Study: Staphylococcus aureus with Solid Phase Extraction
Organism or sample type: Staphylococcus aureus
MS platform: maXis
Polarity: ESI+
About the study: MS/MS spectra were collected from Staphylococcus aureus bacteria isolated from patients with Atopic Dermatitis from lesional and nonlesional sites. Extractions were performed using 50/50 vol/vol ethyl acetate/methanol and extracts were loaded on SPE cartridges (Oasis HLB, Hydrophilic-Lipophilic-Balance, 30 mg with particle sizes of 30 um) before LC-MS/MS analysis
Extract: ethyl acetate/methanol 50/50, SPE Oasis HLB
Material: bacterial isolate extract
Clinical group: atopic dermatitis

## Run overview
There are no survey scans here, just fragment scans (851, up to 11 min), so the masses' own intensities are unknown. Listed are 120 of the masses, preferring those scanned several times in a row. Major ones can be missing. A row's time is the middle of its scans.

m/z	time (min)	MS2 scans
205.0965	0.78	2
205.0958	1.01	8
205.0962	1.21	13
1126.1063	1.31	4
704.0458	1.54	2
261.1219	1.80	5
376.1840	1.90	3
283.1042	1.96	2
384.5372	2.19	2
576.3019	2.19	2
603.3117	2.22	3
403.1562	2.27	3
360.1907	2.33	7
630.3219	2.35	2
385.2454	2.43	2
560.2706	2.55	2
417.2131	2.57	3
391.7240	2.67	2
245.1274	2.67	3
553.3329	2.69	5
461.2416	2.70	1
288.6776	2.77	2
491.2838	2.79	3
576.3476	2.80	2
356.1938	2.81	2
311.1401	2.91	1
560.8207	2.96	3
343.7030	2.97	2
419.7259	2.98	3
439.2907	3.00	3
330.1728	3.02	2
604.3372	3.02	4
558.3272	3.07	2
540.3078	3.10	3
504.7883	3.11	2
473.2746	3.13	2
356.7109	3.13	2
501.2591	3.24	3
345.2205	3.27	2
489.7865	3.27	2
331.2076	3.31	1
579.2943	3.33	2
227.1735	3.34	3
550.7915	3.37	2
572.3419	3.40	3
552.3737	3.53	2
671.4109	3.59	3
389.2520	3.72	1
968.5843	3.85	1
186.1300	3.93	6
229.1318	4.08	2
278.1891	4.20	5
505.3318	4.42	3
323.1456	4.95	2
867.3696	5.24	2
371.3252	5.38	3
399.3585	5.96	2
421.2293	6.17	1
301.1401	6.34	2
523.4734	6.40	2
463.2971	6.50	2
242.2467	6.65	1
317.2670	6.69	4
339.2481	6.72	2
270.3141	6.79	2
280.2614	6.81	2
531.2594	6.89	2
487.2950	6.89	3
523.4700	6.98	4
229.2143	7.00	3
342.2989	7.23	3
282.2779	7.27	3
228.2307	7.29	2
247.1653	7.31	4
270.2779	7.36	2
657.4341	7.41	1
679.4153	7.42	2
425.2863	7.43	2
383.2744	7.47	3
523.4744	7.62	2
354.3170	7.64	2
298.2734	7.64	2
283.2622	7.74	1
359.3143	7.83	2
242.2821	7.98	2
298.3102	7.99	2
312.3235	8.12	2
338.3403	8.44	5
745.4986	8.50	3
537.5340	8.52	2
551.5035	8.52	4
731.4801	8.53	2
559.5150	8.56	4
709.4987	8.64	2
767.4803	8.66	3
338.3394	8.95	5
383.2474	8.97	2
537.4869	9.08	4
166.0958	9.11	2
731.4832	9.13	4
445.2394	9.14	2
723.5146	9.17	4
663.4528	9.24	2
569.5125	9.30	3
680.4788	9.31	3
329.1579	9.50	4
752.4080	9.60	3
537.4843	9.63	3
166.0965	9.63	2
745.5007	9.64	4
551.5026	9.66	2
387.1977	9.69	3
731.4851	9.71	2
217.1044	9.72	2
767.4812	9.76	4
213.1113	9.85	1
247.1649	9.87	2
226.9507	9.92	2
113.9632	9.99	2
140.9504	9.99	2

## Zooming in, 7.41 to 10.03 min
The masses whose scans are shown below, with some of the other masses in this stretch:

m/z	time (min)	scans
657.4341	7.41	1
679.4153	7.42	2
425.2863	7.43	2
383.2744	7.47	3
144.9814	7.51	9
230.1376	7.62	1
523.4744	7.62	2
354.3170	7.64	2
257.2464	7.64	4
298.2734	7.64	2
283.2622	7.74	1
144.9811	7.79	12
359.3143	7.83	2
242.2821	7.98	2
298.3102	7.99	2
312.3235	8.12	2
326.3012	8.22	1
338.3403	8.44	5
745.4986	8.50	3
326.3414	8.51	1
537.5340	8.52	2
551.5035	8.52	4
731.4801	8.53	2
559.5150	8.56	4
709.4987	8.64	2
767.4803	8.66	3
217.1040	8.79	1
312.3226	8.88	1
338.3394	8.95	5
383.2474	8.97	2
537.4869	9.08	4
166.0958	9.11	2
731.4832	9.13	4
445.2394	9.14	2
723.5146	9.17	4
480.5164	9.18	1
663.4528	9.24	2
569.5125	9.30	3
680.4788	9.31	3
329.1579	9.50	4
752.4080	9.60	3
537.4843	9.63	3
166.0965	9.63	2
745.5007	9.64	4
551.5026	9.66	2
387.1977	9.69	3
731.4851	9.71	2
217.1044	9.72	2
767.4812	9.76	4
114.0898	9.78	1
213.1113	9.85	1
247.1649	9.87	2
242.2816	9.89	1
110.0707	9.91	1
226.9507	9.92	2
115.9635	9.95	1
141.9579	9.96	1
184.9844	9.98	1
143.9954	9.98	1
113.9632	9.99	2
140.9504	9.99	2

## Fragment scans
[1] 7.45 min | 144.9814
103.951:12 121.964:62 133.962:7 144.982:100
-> Best ion formula, uncertain: C2H7ClO3P+.

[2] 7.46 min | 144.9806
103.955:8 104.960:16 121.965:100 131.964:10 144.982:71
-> Reads as inorganic or metal-containing ion. Confidence 0.80.

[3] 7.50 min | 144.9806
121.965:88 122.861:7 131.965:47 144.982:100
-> Best ion formula, uncertain: C2H7ClO3P+. Much of the strong signal is not assigned to this ion.

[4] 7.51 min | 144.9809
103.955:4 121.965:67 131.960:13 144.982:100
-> Reads as inorganic or metal-containing ion. Confidence 0.80.

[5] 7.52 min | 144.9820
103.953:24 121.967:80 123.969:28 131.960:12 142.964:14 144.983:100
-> Composition C5H2N2NaS+; not identified further. This scan alone may not settle the call. Much of the strong signal is not assigned to this ion.

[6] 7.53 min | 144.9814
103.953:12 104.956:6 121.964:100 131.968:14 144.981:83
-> Reads as inorganic or metal-containing ion. Confidence 0.80.

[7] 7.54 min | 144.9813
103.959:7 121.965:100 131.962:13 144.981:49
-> Reads as inorganic or metal-containing ion. Confidence 0.80.

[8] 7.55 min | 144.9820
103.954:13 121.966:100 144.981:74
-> Composition C5H2N2NaS+; not identified further. This scan alone may not settle the call. Much of the strong signal is not assigned to this ion.

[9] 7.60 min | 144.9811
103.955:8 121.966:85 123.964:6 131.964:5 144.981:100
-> Reads as inorganic or metal-containing ion. Confidence 0.80.

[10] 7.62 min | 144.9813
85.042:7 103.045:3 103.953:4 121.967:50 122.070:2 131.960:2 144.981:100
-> Reads as inorganic or metal-containing ion. Confidence 0.80.

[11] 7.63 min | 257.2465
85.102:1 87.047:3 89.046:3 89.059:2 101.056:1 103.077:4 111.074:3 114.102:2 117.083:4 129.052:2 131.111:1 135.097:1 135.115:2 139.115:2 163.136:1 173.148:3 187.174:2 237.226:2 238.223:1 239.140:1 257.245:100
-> Composition C16H33O2+; not identified further. This scan alone may not settle the call.

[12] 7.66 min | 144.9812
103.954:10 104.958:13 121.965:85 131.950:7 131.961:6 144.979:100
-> Best ion formula, uncertain: C2H7ClO3P+.

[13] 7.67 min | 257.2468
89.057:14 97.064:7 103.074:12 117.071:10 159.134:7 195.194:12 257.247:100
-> C16H33O2+; most likely C16H32O2 as [M+H]+. No structure assigned.

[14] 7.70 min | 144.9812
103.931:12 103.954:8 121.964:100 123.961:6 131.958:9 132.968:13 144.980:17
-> Reads as inorganic or metal-containing ion. Confidence 0.80.

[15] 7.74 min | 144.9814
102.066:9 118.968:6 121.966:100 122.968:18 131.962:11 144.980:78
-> Reads as inorganic or metal-containing ion. Confidence 0.80.

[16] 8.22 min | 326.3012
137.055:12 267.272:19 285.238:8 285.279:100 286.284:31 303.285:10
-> Composition C20H40NO2+; not identified further. Confidence 0.95.
Fragment ions: 285.279 = C18H37O2+ loss of C2H3N

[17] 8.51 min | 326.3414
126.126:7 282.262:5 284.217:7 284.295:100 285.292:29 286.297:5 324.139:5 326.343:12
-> C21H44NO+; most likely C21H43NO as [M+H]+. No structure assigned. Confidence 0.96. Likely class: Fatty Acyls.
Fragment ions: 326.343 = C21H44NO+ precursor; 284.295 = C18H38NO+ loss of C3H6; 126.126 = C8H16N+
Candidates for C21H43NO [M+H]+, with the chance of each: 0.33 N-propan-2-yloctadecanamide, CCCCCCCCCCCCCCCCCC(=O)NC(C)C; 0.03 16-methyl-N-propan-2-ylheptadecanamide, CC(C)CCCCCCCCCCCCCCC(=O)NC(C)C; 0.64 none of these

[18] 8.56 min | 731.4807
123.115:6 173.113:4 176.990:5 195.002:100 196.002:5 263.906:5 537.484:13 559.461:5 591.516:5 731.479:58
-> Best ion formula, uncertain: C37H73NaO10P+.
Fragment ions: 731.479 = C37H73NaO10P+ precursor; 195.002 = C3H9NaO6P+

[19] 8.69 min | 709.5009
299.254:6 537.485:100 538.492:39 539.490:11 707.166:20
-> Best ion formula, uncertain: C37H74O10P+.
Fragment ions: 537.485 = C34H65O4+ loss of C3H9O6P; 299.254 = C18H35O3+

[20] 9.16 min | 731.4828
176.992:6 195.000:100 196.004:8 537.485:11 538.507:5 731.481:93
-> C37H73NaO10P+; most likely C37H73O10P as [M+Na]+. No structure assigned. Confidence 0.92.

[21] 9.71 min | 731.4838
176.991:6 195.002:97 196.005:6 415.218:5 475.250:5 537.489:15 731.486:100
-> C37H73NaO10P+; most likely C37H73O10P as [M+Na]+. No structure assigned. Confidence 0.91.
Fragment ions: 731.486 = C37H73NaO10P+ precursor; 415.218 = C19H37NaO6P+; 195.002 = C3H9NaO6P+; 176.991 = C3H7NaO5P+

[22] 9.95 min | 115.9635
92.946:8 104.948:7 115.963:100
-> Reads as inorganic or metal-containing ion. This scan alone may not settle the call. Confidence 0.78.

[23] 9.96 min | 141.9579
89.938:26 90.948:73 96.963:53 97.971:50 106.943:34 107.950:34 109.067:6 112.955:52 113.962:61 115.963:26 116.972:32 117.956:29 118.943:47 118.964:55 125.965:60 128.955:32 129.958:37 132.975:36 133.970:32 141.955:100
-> Reads as inorganic or metal-containing ion. This scan alone may not settle the call. Confidence 0.78.

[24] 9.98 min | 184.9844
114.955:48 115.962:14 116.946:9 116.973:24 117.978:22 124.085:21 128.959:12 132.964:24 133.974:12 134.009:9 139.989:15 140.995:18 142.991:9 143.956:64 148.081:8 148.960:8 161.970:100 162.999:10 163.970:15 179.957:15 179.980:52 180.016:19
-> Reads as inorganic or metal-containing ion. This scan alone may not settle the call. Confidence 0.78.

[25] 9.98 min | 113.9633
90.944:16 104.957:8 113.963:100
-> Likely iron adduct ion: FeC2H4NO+. This scan alone may not settle the call. Confidence 0.94.

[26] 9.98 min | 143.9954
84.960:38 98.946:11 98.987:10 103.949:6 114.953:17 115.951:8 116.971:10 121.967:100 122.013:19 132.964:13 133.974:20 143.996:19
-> Reads as inorganic or metal-containing ion. This scan alone may not settle the call. Confidence 0.75.

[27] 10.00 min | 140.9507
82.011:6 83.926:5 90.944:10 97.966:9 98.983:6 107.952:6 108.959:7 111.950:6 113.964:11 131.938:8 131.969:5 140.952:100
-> Reads as inorganic or metal-containing ion. This scan alone may not settle the call. Confidence 0.75.

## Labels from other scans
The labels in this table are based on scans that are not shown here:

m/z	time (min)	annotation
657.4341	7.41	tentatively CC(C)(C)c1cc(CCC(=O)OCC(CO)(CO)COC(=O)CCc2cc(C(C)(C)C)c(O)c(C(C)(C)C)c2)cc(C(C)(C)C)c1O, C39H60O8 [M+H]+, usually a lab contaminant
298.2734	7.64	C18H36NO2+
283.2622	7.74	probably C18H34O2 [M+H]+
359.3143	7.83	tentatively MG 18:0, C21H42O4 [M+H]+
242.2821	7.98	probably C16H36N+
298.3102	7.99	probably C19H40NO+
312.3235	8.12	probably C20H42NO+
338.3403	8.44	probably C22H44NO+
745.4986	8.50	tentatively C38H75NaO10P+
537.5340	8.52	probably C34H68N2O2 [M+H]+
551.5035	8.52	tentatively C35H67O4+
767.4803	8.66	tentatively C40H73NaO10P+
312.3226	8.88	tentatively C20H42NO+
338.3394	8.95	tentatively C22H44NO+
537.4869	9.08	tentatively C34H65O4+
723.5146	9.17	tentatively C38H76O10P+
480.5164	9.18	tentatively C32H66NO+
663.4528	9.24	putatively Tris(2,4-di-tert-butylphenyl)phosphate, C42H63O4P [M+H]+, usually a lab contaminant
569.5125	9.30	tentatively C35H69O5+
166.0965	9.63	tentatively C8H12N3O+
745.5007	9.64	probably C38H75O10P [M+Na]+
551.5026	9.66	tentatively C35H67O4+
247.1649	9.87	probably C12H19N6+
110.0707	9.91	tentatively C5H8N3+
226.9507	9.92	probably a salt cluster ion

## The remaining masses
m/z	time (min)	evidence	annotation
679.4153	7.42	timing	probably [M+Na]+ of the molecule that gives 657.4341 (C39H60O8), usually a lab contaminant
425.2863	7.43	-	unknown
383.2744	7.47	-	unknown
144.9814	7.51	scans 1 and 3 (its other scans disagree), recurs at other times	tentatively C2H7ClO3P+ (perhaps background, or a peak's tail)
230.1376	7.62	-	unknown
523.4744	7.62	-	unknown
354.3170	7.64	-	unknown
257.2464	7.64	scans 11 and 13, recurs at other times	probably C16H32O2 [M+H]+ (perhaps background, or a peak's tail)
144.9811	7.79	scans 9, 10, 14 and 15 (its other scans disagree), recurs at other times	probably an inorganic or metal-containing ion (perhaps background, or a peak's tail)
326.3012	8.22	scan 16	C20H40NO2+
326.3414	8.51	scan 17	probably C21H43NO [M+H]+
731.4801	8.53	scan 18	tentatively C37H73NaO10P+
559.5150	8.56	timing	probably [M+Na]+ of the molecule that gives 537.5340 (C34H68N2O2)
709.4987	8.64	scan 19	tentatively C37H74O10P+
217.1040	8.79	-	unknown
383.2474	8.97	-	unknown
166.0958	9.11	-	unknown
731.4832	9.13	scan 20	probably C37H73O10P [M+Na]+
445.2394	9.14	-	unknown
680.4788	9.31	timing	probably [M+NH4]+ of the molecule that gives 663.4528 (putatively Tris(2,4-di-tert-butylphenyl)phosphate), usually a lab contaminant
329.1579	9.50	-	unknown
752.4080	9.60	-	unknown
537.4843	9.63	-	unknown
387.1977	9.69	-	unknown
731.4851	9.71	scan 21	probably C37H73O10P [M+Na]+
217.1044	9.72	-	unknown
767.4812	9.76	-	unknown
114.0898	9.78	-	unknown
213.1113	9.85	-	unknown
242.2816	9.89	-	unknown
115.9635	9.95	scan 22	probably an inorganic or metal-containing ion
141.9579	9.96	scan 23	probably an inorganic or metal-containing ion
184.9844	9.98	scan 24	probably an inorganic or metal-containing ion
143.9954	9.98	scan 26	probably an inorganic or metal-containing ion
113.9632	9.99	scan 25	probably an iron adduct ion
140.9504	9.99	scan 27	probably an inorganic or metal-containing ion

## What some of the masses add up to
- At 7.41 min, 2 masses probably come from one molecule, tentatively CC(C)(C)c1cc(CCC(=O)OCC(CO)(CO)COC(=O)CCc2cc(C(C)(C)C)c(O)c(C(C)(C)C)c2)cc(C(C)(C)C)c1O (C39H60O8), usually a lab contaminant: 657.4341 [M+H]+ and 679.4153 [M+Na]+.
- At 8.52 min, 2 masses probably come from one molecule, C34H68N2O2: 537.5340 [M+H]+ and 559.5150 [M+Na]+.
- At 9.24 min, 2 masses probably come from one molecule, putatively Tris(2,4-di-tert-butylphenyl)phosphate (C42H63O4P), usually a lab contaminant: 663.4528 [M+H]+ and 680.4788 [M+NH4]+.